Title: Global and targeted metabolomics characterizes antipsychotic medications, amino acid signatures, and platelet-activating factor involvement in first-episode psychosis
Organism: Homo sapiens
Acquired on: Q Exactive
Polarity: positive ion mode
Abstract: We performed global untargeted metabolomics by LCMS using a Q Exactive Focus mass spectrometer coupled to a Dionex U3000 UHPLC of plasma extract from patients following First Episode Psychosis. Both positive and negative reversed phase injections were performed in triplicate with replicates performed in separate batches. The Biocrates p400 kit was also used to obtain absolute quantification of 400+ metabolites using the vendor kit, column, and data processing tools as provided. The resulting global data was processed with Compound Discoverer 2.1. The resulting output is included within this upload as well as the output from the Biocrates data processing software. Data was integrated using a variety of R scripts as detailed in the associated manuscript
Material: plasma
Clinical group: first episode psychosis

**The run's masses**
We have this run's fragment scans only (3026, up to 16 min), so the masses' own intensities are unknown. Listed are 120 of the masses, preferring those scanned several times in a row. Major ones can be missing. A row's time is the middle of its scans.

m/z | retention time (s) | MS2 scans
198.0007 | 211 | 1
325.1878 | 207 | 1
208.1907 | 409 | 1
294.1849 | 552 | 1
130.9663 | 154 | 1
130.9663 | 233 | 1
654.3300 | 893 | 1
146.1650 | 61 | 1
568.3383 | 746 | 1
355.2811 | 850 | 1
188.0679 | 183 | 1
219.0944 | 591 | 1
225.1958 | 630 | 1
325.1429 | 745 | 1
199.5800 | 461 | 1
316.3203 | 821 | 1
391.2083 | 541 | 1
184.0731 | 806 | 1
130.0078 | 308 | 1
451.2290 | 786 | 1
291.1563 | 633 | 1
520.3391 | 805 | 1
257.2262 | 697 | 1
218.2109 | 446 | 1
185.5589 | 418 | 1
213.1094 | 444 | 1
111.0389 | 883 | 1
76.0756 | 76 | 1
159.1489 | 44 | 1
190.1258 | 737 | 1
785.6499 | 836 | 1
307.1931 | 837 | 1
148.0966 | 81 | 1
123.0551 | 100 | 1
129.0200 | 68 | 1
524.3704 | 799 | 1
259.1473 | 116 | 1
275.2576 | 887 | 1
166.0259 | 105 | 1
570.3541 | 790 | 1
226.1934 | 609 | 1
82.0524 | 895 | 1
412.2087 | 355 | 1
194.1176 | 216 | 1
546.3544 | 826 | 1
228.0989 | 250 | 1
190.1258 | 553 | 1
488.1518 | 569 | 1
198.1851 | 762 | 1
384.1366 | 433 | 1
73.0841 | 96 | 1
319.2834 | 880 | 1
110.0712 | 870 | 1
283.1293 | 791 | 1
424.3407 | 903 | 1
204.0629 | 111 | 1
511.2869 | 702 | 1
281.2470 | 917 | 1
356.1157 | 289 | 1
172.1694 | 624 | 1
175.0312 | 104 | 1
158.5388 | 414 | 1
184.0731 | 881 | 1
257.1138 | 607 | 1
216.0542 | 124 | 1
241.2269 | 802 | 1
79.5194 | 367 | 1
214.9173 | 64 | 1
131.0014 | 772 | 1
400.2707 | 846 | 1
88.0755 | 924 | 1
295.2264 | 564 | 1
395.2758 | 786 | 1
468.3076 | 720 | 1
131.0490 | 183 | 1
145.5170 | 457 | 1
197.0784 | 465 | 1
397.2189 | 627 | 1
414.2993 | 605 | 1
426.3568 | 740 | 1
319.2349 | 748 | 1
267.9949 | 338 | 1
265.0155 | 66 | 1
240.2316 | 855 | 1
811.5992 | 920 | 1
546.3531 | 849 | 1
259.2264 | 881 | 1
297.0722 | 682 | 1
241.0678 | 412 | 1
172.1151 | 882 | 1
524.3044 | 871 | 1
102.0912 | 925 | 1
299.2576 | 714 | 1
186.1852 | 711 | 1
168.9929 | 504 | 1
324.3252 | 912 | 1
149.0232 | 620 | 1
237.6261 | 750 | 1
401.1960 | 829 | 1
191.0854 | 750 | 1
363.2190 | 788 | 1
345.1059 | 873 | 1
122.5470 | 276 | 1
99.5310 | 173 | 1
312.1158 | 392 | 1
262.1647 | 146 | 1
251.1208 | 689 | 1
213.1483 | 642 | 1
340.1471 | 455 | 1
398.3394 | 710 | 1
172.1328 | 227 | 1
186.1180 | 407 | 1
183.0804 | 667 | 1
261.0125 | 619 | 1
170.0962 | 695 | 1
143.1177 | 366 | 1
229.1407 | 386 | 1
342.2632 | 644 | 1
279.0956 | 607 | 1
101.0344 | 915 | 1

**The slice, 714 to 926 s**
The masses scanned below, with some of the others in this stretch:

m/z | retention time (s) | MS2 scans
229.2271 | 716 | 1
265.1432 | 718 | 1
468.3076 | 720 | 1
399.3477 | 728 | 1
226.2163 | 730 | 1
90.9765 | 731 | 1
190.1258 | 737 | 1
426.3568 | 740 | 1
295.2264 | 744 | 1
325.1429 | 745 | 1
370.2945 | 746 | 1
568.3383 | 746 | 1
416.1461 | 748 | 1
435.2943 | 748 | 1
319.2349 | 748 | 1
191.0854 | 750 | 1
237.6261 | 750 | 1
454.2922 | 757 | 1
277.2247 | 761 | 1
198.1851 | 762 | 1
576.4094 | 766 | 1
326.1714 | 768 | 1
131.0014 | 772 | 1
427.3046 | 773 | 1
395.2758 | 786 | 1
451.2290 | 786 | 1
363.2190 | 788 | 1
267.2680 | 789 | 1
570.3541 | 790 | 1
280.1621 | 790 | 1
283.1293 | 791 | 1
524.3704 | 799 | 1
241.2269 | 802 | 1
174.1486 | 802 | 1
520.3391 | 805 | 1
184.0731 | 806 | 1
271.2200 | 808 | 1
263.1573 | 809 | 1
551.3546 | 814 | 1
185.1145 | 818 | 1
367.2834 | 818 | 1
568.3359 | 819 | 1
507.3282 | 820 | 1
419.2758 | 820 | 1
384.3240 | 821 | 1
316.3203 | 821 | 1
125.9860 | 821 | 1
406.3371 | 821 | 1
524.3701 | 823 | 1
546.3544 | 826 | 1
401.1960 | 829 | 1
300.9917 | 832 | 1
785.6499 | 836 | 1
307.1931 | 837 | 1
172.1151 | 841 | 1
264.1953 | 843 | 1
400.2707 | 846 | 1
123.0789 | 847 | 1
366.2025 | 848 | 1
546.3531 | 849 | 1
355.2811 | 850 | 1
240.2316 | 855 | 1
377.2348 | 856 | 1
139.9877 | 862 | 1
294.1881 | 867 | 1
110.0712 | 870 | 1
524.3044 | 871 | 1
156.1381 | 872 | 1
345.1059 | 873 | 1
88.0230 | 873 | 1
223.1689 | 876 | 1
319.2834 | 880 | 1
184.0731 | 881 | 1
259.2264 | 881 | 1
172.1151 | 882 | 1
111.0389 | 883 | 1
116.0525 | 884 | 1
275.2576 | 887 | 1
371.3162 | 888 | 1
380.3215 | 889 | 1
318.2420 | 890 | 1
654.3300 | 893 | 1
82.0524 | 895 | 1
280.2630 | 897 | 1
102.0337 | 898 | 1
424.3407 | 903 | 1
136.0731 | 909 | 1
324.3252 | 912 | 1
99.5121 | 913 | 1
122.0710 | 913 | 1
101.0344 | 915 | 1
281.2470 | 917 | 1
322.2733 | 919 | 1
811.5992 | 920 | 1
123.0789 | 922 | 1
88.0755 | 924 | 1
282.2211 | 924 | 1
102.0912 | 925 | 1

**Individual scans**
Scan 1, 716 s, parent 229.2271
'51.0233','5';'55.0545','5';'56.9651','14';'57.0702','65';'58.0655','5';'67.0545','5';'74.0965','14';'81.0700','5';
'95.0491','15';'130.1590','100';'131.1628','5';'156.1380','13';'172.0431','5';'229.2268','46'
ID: Likely formula C13H28N2O ([M+H]+, ion C13H29N2O+).
Peak formulas, by exact mass: 51.0233 C4H3+ | 55.0545 C4H7+ loss of C9H22N2O | 57.0702 C4H9+ loss of C9H20N2O | 58.0655 C3H8N+ loss of C10H21NO | 67.0545 C5H7+ | 74.0965 C4H12N+ loss of C9H17NO | 81.0700 C6H9+ | 95.0491 C6H7O+ | 130.1590 C8H20N+ loss of C5H9NO | 156.1380 C9H18NO+ loss of C4H11N | 229.2268 C13H29N2O+ precursor
Ranked candidates for C13H28N2O [M+H]+: 1,1,3-tributylurea, CCCCNC(=O)N(CCCC)CCCC 18% | something else 82%

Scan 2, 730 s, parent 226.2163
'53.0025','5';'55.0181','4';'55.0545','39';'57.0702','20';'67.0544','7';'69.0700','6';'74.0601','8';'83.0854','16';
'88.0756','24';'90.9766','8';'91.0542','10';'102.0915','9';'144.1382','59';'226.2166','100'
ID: Likely formula C14H27NO ([M+H]+, ion C14H28NO+).
Peak formulas, by exact mass: 53.0025 C3HO+ | 55.0181 C3H3O+ loss of C11H25N | 55.0545 C4H7+ loss of C10H21NO | 57.0702 C4H9+ loss of C10H19NO | 67.0544 C5H7+ loss of C9H21NO | 69.0700 C5H9+ loss of C9H19NO | 74.0601 C3H8NO+ loss of C11H20 | 83.0854 C6H11+ loss of C8H17NO | 88.0756 C4H10NO+ loss of C10H18 | 91.0542 C7H7+ | 102.0915 C5H12NO+ loss of C9H16 | 144.1382 C8H18NO+ loss of C6H10 | 226.2166 C14H28NO+ precursor
Ranked candidates for C14H27NO [M+H]+: N-cyclohexyloctanamide, CCCCCCCC(=O)NC1CCCCC1 48% | something else 52%

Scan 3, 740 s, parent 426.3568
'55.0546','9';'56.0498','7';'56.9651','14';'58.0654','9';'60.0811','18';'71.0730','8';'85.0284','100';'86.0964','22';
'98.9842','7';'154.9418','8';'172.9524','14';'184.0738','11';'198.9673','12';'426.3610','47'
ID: Composition C25H48NO4+; not identified further. Likely class: Fatty Acyls.
Peak formulas, by exact mass: 55.0546 C4H7+ | 56.0498 C3H6N+ | 58.0654 C3H8N+ | 60.0811 C3H10N+ | 85.0284 C4H5O2+ | 86.0964 C5H12N+ | 426.3610 C25H48NO4+ precursor

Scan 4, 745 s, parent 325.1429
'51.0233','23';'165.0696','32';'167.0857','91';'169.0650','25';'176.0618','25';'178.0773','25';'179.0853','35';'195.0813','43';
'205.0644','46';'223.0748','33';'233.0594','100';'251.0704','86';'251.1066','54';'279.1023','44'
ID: Ion formula probably C20H21O4+.
Peak formulas, by exact mass: 51.0233 C4H3+ | 165.0696 C13H9+ loss of C7H12O4 | 167.0857 C13H11+ loss of C7H10O4 | 169.0650 C12H9O+ loss of C8H12O3 | 176.0618 C14H8+• | 178.0773 C14H10+• | 179.0853 C14H11+ loss of C6H10O4 | 195.0813 C14H11O+ loss of C6H10O3 | 205.0644 C15H9O+ loss of C5H12O3 | 223.0748 C15H11O2+ loss of C5H10O2 | 251.0704 C16H11O3+ loss of C4H10O | 251.1066 C17H15O2+ loss of C3H6O2 | 279.1023 C18H15O3+ loss of C2H6O

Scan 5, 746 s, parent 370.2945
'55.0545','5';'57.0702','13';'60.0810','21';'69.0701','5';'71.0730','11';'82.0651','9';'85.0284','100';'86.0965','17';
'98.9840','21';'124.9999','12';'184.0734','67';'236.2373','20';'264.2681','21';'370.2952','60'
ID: acylcarnitine; CAR 14:1; C21H39NO4; [M+H]+.
Peak formulas, by exact mass: 55.0545 C4H7+ | 57.0702 C4H9+ | 60.0810 C3H10N+ | 69.0701 C5H9+ | 82.0651 C5H8N+ | 85.0284 C4H5O2+ | 86.0965 C5H12N+ | 236.2373 C16H30N+ loss of C5H10O4 | 264.2681 C18H34N+ loss of C3H6O4 | 370.2952 C21H40NO4+ precursor

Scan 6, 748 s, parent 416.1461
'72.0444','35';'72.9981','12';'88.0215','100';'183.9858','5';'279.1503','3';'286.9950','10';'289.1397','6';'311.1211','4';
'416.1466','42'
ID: Low-mass fragments fit 72.0444 C3H6NO+. Candidate ion formulas, none certain: C15H27N3NaO7S+ 0.10.

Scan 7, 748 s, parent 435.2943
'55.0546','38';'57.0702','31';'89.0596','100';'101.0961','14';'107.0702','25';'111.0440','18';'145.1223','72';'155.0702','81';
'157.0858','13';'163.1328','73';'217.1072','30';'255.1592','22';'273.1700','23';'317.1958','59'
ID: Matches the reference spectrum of Bis[2-(2-butoxyethoxy)ethyl] hexandioate. Formula C22H42O8, ion [M+H]+, structure CCCCOCCOCCOC(=O)CCCCC(=O)OCCOCCOCCCC.
Peak formulas, by exact mass: 55.0546 C4H7+ | 57.0702 C4H9+ (*CCCC) | 89.0596 C4H9O2+ | 101.0961 C6H13O+ (*CCOCCCC) | 107.0702 C4H11O3+ | 111.0440 C6H7O2+ | 145.1223 C8H17O2+ (*CCOCCOCCCC) | 155.0702 C8H11O3+ | 157.0858 C8H13O3+ | 163.1328 C8H19O3+ (*OCCOCCOCCCC) | 217.1072 C10H17O5+ | 273.1700 C14H25O5+ (*C(=O)CCCCC(=O)OCCOCCOCCCC) | 317.1958 C16H29O6+ (*CCOC(=O)CCCCC(=O)OCCOCCOCCCC)

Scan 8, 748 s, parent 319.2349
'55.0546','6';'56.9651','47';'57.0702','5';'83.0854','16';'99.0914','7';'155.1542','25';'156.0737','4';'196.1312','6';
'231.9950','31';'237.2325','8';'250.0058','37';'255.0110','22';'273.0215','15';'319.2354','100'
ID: Low-mass fragments fit 155.1542 C9H19N2+, 99.0914 C5H11N2+, 83.0854 C6H11+, 57.0702 C4H9+, 55.0546 C4H7+.

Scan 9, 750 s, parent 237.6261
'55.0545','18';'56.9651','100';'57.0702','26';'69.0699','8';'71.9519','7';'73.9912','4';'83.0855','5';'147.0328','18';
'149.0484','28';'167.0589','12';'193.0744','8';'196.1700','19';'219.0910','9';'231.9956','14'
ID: No confident match or formula.

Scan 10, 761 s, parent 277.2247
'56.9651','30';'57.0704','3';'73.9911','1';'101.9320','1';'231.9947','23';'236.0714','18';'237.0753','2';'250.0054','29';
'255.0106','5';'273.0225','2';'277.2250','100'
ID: Composition C15H30N2NaO+; not identified further. Another ion of the same compound would help confirm this. Some main peaks are unassigned, so the spectrum may be mixed.

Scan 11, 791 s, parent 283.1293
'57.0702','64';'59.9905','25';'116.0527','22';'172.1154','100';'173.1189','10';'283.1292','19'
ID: Likely formula C14H22N2S2 ([M+H]+, ion C14H23N2S2+).
Peak formulas, by exact mass: 57.0702 C4H9+ | 59.9905 CH2NS+ | 116.0527 C5H10NS+ loss of C9H13NS | 172.1154 C9H18NS+ loss of C5H5NS | 283.1292 C14H23N2S2+ precursor
Ranked candidates for C14H22N2S2 [M+H]+: CCCCN(CCCC)C(=S)Sc1ccccn1 (in silico) 14% | CC(C)CN(CC(C)C)C(=S)Sc1ccccn1 (in silico) 5% | something else 81%

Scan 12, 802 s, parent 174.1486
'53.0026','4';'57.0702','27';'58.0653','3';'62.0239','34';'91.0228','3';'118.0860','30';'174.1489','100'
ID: Likely formula C9H19NO2 ([M+H]+, ion C9H20NO2+).
Peak formulas, by exact mass: 53.0026 C3HO+ | 57.0702 C4H9+ loss of C5H11NO2 | 58.0653 C3H8N+ loss of C6H12O2 | 62.0239 CH4NO2+ loss of C8H16 | 118.0860 C5H12NO2+ loss of C4H8 | 174.1489 C9H20NO2+ precursor

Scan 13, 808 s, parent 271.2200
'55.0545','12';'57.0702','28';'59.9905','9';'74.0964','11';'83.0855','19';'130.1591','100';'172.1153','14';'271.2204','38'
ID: Likely formula C15H30N2S ([M+H]+, ion C15H31N2S+). Likely class: Thioureas.
Peak formulas, by exact mass: 55.0545 C4H7+ | 57.0702 C4H9+ | 59.9905 CH2NS+ | 74.0964 C4H12N+ loss of C11H19NS | 83.0855 C6H11+ loss of C9H20N2S | 130.1591 C8H20N+ loss of C7H11NS | 172.1153 C9H18NS+ loss of C6H13N | 271.2204 C15H31N2S+ precursor
Ranked candidates for C15H30N2S [M+H]+: 1,1-dibutyl-3-cyclohexylthiourea, CCCCN(CCCC)C(=S)NC1CCCCC1 36% | 3-cyclohexyl-1,1-bis(2-methylpropyl)thiourea, CC(C)CN(CC(C)C)C(=S)NC1CCCCC1 15% | something else 49%

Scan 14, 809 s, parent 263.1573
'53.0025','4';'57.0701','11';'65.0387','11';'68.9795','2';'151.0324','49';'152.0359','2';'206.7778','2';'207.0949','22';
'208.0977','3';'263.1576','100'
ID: Likely formula C15H22N2S ([M+H]+, ion C15H23N2S+).
Peak formulas, by exact mass: 57.0701 C4H9+ | 65.0387 C5H5+ loss of C10H18N2S | 68.9795 C3HS+ loss of C12H22N2 | 151.0324 C7H7N2S+ loss of C8H16 | 207.0949 C11H15N2S+ loss of C4H8 | 263.1576 C15H23N2S+ precursor
Ranked candidates for C15H22N2S [M+H]+: N,N-dibutyl-1,3-benzothiazol-2-amine, CCCCN(CCCC)c1nc2ccccc2s1 20% | N,N-bis(2-methylpropyl)-1,3-benzothiazol-2-amine, CC(C)CN(CC(C)C)c1nc2ccccc2s1 5% | something else 75%

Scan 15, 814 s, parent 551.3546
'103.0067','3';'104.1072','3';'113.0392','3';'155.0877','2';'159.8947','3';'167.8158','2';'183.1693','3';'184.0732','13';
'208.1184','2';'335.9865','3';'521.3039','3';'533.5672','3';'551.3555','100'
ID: Low-mass fragments fit 113.0392 C9H5+, 104.1072 C5H14NO+. Commonly read as 104.1072 (choline), though other structures fit.

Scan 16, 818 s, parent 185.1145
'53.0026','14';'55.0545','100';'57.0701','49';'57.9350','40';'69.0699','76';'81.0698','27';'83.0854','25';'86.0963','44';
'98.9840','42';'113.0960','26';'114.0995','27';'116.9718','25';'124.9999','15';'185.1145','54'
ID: Low-mass fragments fit 113.0960 C7H13O+, 57.0701 C4H9+.

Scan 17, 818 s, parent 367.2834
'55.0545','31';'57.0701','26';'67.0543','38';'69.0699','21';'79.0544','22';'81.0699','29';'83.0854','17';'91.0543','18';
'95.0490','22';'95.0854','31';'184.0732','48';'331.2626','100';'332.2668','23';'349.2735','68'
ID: Precursor loses H2O to 349.2735, 2 H2O to 331.2626. Low-mass fragments fit 95.0854 C7H11+, 95.0490 C6H7O+, 91.0543 C7H7+, 83.0854 C6H11+, 81.0699 C6H9+, 79.0544 C6H7+, 69.0699 C5H9+, 67.0543 C5H7+, 57.0701 C4H9+, 55.0545 C4H7+. Commonly read as 91.0543 (benzyl or tropylium), though other structures fit.

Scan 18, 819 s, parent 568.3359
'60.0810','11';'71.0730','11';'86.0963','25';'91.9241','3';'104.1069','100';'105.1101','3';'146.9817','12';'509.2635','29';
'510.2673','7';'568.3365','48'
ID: A weak lead: LPC 20:3, C28H52NO7P, [M+Na]+.
Peak formulas, by exact mass: 60.0810 C3H10N+ | 86.0963 C5H12N+ | 104.1069 C5H14NO+ | 146.9817 C2H5NaO4P+ | 509.2635 C25H43NaO7P+ loss of C3H9N | 568.3365 C28H52NNaO7P+ precursor

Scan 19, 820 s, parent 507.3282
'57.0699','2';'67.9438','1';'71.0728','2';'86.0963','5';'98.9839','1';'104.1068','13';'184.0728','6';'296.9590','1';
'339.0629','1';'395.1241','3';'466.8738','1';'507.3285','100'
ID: Low-mass fragments fit 104.1068 C5H14NO+, 86.0963 C5H12N+, 57.0699 C4H9+. Commonly read as 104.1068 (choline), though other structures fit.

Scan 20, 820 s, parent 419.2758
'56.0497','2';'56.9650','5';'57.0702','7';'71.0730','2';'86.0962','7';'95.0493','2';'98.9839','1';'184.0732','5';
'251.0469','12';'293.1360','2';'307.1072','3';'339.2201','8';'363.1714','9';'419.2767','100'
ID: Low-mass fragments fit 95.0493 C6H7O+, 86.0962 C5H12N+, 57.0702 C4H9+, 56.0497 C3H6N+.

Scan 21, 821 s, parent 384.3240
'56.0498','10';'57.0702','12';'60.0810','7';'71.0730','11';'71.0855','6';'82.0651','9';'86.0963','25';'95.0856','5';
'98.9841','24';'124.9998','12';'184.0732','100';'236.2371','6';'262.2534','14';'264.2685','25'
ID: Low-mass fragments fit 95.0856 C7H11+, 86.0963 C5H12N+, 82.0651 C5H8N+, 71.0855 C5H11+, 60.0810 C3H10N+, 57.0702 C4H9+, 56.0498 C3H6N+.

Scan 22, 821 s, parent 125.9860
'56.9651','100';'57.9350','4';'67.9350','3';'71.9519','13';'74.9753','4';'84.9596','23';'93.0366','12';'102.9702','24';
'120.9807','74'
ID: Likely inorganic or metal-containing ion.

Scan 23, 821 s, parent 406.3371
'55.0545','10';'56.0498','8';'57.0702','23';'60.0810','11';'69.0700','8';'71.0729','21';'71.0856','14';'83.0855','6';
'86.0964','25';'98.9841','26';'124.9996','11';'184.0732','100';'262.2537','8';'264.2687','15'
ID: Low-mass fragments fit 86.0964 C5H12N+, 83.0855 C6H11+, 71.0856 C5H11+, 69.0700 C5H9+, 60.0810 C3H10N+, 57.0702 C4H9+, 56.0498 C3H6N+, 55.0545 C4H7+.

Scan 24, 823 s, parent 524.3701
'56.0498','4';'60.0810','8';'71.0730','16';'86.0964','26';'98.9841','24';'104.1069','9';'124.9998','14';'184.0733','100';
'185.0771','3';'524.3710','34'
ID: Level 3: LPC 18:0 | C26H54NO7P | [M+H]+. The spectrum gives chain length, not branching or attachment site.
Peak formulas, by exact mass: 60.0810 C3H10N+ | 86.0964 C5H12N+ | 98.9841 H4O4P+ | 104.1069 C5H14NO+ | 124.9998 C2H6O4P+ | 184.0733 C5H15NO4P+ | 524.3710 C26H55NO7P+ precursor

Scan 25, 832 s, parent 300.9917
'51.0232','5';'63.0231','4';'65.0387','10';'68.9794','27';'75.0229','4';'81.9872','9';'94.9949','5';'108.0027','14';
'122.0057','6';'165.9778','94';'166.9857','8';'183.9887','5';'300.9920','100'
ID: Likely formula C14H8N2S3 ([M+H]+, ion C14H9N2S3+). Likely class: Benzothiazoles.
Peak formulas, by exact mass: 51.0232 C4H3+ | 63.0231 C5H3+ | 68.9794 C3HS+ | 94.9949 C5H3S+ | 108.0027 C6H4S+• | 122.0057 C6H4NS+ loss of C8H5NS2 | 165.9778 C7H4NS2+ loss of C7H5NS | 300.9920 C14H9N2S3+ precursor
Ranked candidates for C14H8N2S3 [M+H]+: 2-(1,3-benzothiazol-2-ylsulfanyl)-1,3-benzothiazole, c1ccc2sc(Sc3nc4ccccc4s3)nc2c1 31% | 2-(4-isothiocyanatophenyl)sulfanyl-1,3-benzothiazole, S=C=Nc1ccc(Sc2nc3ccccc3s2)cc1 6% | 1-isothiocyanato-4-(4-isothiocyanatophenyl)sulfanylbenzene, S=C=Nc1ccc(Sc2ccc(N=C=S)cc2)cc1 3% | something else 60%

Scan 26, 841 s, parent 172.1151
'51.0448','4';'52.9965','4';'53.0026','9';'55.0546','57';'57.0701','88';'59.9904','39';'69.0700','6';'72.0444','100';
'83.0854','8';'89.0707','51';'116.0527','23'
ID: Likely formula C9H17NS ([M+H]+, ion C9H18NS+).
Peak formulas, by exact mass: 55.0546 C4H7+ loss of C5H11NS | 57.0701 C4H9+ loss of C5H9NS | 59.9904 CH2NS+ loss of C8H16 | 69.0700 C5H9+ loss of C4H9NS | 83.0854 C6H11+ loss of C3H7NS | 116.0527 C5H10NS+ loss of C4H8
Ranked candidates for C9H17NS [M+H]+: CC(C)CCCCCN=C=S (in silico) 15% | 1-isothiocyanato-2,4,4-trimethylpentane, CC(CN=C=S)CC(C)(C)C 9% | 2-isothiocyanato-2,4,4-trimethylpentane, CC(C)(C)CC(C)(C)N=C=S 7% | something else 69%

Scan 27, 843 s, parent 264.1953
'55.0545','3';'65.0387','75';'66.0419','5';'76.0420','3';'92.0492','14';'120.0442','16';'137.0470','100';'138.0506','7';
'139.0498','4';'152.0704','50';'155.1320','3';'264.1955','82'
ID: Composition C16H26NO2+; not identified further. Likely class: Benzene and substituted derivatives.
Peak formulas, by exact mass: 65.0387 C5H5+ loss of C11H21NO2 | 92.0492 C6H6N+ loss of C10H20O2 | 120.0442 C7H6NO+ loss of C9H20O | 137.0470 C7H7NO2+• | 152.0704 C8H10NO2+ loss of C8H16 | 264.1955 C16H26NO2+ precursor

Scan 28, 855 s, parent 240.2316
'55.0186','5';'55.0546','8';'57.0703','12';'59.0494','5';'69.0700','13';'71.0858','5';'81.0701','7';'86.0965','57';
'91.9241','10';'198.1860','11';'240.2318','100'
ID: Composition C15H30NO+; not identified further.
Peak formulas, by exact mass: 55.0186 C3H3O+ loss of C12H27N | 55.0546 C4H7+ loss of C11H23NO | 57.0703 C4H9+ loss of C11H21NO | 59.0494 C3H7O+ loss of C12H23N | 69.0700 C5H9+ loss of C10H21NO | 71.0858 C5H11+ loss of C10H19NO | 81.0701 C6H9+ loss of C9H21NO | 86.0965 C5H12N+ loss of C10H18O | 198.1860 C12H24NO+ loss of C3H6 | 240.2318 C15H30NO+ precursor

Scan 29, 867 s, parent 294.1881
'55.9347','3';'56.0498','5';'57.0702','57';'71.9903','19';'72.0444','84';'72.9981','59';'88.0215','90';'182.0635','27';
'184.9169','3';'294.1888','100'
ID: Likely formula C17H27NOS ([M+H]+, ion C17H28NOS+). Likely class: Benzene and substituted derivatives.
Peak formulas, by exact mass: 56.0498 C3H6N+ | 57.0702 C4H9+ | 71.9903 C2H2NS+ | 72.0444 C3H6NO+ | 88.0215 C3H6NS+ | 182.0635 C9H12NOS+ loss of C8H16 | 294.1888 C17H28NOS+ precursor
Ranked candidates for C17H27NOS [M+H]+: CN(C)C(=S)Oc1ccc(C(C)(C)CC(C)(C)C)cc1 (in silico) 5% | CN(C)C(=S)Oc1ccc(C(C)(C)C)cc1C(C)(C)C (in silico) 4% | O-(3,5-ditert-butylphenyl) N,N-dimethylcarbamothioate, CN(C)C(=S)Oc1cc(C(C)(C)C)cc(C(C)(C)C)c1 3% | something else 88%

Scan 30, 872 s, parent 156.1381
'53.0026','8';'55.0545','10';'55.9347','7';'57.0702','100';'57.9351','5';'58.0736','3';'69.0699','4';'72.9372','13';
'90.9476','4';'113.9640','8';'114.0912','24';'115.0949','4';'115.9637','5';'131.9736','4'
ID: Likely formula C9H17NO ([M+H]+, ion C9H18NO+).
Peak formulas, by exact mass: 53.0026 C3HO+ | 55.0545 C4H7+ loss of C5H11NO | 57.0702 C4H9+ loss of C5H9NO | 69.0699 C5H9+ loss of C4H9NO | 114.0912 C6H12NO+ loss of C3H6

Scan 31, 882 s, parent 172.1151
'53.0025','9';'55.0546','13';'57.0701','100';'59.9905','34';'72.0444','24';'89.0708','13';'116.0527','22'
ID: Likely formula C9H17NS ([M+H]+, ion C9H18NS+).
Peak formulas, by exact mass: 55.0546 C4H7+ loss of C5H11NS | 57.0701 C4H9+ loss of C5H9NS | 59.9905 CH2NS+ loss of C8H16 | 116.0527 C5H10NS+ loss of C4H8
Ranked candidates for C9H17NS [M+H]+: CC(C)CCCCCN=C=S (in silico) 15% | 1-isothiocyanato-2,4,4-trimethylpentane, CC(CN=C=S)CC(C)(C)C 9% | 2-isothiocyanato-2,4,4-trimethylpentane, CC(C)(C)CC(C)(C)N=C=S 7% | something else 69%

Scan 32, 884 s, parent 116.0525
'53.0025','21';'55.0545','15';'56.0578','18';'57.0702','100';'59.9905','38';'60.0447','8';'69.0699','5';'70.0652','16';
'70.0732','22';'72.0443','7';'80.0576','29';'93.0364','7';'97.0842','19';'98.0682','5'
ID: Composition C5H10NS+; not identified further. Possibly formed in the source.
Peak formulas, by exact mass: 55.0545 C4H7+ loss of CH3NS | 57.0702 C4H9+ loss of CHNS | 59.9905 CH2NS+ loss of C4H8 | 69.0699 C5H9+ loss of HNS | 70.0652 C4H8N+ loss of CH2S

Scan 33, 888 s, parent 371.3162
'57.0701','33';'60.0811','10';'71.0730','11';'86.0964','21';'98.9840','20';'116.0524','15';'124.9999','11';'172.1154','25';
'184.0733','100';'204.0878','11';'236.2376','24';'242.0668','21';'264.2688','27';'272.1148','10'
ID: Low-mass fragments fit 86.0964 C5H12N+, 60.0811 C3H10N+, 57.0701 C4H9+.

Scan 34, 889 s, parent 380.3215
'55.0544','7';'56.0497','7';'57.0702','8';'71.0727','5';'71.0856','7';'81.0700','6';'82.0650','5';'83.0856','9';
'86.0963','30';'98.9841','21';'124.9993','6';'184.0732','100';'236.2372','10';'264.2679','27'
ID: Low-mass fragments fit 86.0963 C5H12N+, 83.0856 C6H11+, 82.0650 C5H8N+, 81.0700 C6H9+, 71.0856 C5H11+, 57.0702 C4H9+, 56.0497 C3H6N+, 55.0544 C4H7+.

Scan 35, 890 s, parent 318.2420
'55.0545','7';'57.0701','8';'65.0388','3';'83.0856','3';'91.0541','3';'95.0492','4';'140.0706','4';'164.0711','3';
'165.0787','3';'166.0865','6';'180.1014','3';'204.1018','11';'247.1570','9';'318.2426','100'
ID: Composition C20H32NO2+; not identified further.
Peak formulas, by exact mass: 55.0545 C4H7+ | 57.0701 C4H9+ | 65.0388 C5H5+ | 83.0856 C6H11+ | 91.0541 C7H7+ | 95.0492 C6H7O+ | 140.0706 C7H10NO2+ loss of C13H22 | 164.0711 C9H10NO2+ loss of C11H22 | 165.0787 C9H11NO2+• | 166.0865 C9H12NO2+ loss of C11H20 | 180.1014 C10H14NO2+ loss of C10H18 | 204.1018 C12H14NO2+ loss of C8H18 | 247.1570 C15H21NO2+• | 318.2426 C20H32NO2+ precursor
Ranked candidates for C20H31NO2 [M+H]+: CCCc1c(CC=C(C)CC=CC(C)(C)C)[nH]c(=O)c(C)c1O 10% | something else 90%

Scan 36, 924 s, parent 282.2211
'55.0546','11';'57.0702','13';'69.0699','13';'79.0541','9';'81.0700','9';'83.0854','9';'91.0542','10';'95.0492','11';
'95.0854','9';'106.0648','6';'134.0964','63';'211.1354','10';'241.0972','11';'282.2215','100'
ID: Composition C20H28N+; not identified further.
Peak formulas, by exact mass: 55.0546 C4H7+ | 57.0702 C4H9+ | 69.0699 C5H9+ | 79.0541 C6H7+ | 81.0700 C6H9+ | 83.0854 C6H11+ loss of C14H17N | 91.0542 C7H7+ loss of C13H21N | 95.0854 C7H11+ loss of C13H17N | 106.0648 C7H8N+ loss of C13H20 | 134.0964 C9H12N+ loss of C11H16 | 211.1354 C15H17N+• | 282.2215 C20H28N+ precursor
Ranked candidates for C20H27N [M+H]+: DBDPA, CC(C)(C)c1ccc(Nc2ccc(C(C)(C)C)cc2)cc1 9% | N-phenyl-4-(2,4,4-trimethylpentan-2-yl)aniline, CC(C)(C)CC(C)(C)c1ccc(Nc2ccccc2)cc1 5% | something else 86%

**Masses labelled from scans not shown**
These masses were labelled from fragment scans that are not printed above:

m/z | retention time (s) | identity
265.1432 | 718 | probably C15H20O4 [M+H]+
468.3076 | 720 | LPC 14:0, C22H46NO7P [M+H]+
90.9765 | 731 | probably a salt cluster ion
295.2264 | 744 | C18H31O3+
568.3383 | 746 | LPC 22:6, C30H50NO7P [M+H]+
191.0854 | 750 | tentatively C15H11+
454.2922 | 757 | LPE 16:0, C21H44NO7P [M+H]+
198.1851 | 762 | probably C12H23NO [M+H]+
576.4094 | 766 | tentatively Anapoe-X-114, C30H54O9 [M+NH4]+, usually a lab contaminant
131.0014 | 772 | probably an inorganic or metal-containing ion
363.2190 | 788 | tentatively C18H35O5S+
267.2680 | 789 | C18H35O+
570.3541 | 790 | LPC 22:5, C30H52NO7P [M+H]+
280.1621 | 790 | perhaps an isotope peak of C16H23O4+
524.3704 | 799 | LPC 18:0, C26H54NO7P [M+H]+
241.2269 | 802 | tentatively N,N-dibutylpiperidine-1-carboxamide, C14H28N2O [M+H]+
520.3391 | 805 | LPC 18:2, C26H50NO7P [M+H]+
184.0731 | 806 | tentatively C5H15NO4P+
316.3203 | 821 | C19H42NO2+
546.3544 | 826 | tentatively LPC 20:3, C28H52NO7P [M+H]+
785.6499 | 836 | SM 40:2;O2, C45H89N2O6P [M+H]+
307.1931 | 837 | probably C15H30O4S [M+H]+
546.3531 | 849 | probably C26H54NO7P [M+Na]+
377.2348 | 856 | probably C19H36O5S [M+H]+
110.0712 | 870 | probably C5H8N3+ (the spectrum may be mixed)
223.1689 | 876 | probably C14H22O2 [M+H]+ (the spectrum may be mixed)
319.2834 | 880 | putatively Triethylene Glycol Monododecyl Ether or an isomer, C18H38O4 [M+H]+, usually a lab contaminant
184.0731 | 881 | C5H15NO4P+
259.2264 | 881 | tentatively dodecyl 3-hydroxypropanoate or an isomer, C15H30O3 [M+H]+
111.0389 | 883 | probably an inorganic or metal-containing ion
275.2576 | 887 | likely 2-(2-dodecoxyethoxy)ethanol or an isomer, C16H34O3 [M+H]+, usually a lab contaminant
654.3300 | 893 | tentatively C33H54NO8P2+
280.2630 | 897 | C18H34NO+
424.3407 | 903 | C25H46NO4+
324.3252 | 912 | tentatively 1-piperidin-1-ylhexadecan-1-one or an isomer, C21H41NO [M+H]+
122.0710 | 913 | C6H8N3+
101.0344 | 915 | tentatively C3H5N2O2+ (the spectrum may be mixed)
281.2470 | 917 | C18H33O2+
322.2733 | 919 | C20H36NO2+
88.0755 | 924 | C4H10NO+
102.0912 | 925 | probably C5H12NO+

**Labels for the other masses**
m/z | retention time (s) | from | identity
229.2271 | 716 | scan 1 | probably C13H28N2O [M+H]+
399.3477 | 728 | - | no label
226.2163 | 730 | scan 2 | probably C14H27NO [M+H]+
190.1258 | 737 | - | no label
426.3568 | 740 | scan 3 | C25H48NO4+
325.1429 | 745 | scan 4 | tentatively C20H21O4+
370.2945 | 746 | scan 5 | CAR 14:1, C21H39NO4 [M+H]+
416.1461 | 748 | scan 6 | no label
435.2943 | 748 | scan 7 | putatively Bis[2-(2-butoxyethoxy)ethyl] hexandioate, C22H42O8 [M+H]+, usually a lab contaminant
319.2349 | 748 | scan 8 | no label
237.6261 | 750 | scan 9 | no label
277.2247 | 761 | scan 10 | probably C15H30N2NaO+ (the spectrum may be mixed)
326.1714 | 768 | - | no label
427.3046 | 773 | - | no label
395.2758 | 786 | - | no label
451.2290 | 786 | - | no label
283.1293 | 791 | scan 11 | probably C14H22N2S2 [M+H]+
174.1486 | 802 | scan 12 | probably C9H19NO2 [M+H]+
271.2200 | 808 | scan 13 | probably C15H30N2S [M+H]+
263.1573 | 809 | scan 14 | probably C15H22N2S [M+H]+
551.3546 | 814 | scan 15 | no label
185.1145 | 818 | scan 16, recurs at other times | no label (perhaps background, or a peak's tail)
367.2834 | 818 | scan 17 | no label
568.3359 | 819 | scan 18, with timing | tentatively LPC 20:3, C28H52NO7P [M+Na]+, though it may just be [M+2Na-H]+ of the molecule that gives 524.3701 (LPC 18:0)
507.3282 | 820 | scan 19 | no label
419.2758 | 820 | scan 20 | no label
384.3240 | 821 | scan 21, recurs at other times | no label (perhaps background, or a peak's tail)
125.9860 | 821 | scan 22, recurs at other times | probably an inorganic or metal-containing ion (perhaps background, or a peak's tail)
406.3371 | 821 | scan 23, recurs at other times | no label (perhaps background, or a peak's tail)
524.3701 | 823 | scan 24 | LPC 18:0, C26H54NO7P [M+H]+
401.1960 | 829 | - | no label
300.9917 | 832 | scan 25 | probably C14H8N2S3 [M+H]+
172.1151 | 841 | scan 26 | probably C9H17NS [M+H]+
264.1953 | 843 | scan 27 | C16H26NO2+
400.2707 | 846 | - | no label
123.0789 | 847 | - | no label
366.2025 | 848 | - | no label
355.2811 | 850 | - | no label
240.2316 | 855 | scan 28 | C15H30NO+
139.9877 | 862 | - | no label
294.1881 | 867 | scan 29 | probably C17H27NOS [M+H]+
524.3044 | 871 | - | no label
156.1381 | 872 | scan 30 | probably C9H17NO [M+H]+
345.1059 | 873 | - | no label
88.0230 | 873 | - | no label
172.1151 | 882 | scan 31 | probably C9H17NS [M+H]+
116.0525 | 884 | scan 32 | C5H10NS+
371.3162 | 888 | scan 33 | no label
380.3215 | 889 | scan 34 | no label
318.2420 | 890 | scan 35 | C20H32NO2+
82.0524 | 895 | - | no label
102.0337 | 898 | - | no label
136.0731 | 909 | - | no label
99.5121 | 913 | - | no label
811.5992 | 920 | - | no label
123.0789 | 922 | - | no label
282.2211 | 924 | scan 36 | C20H28N+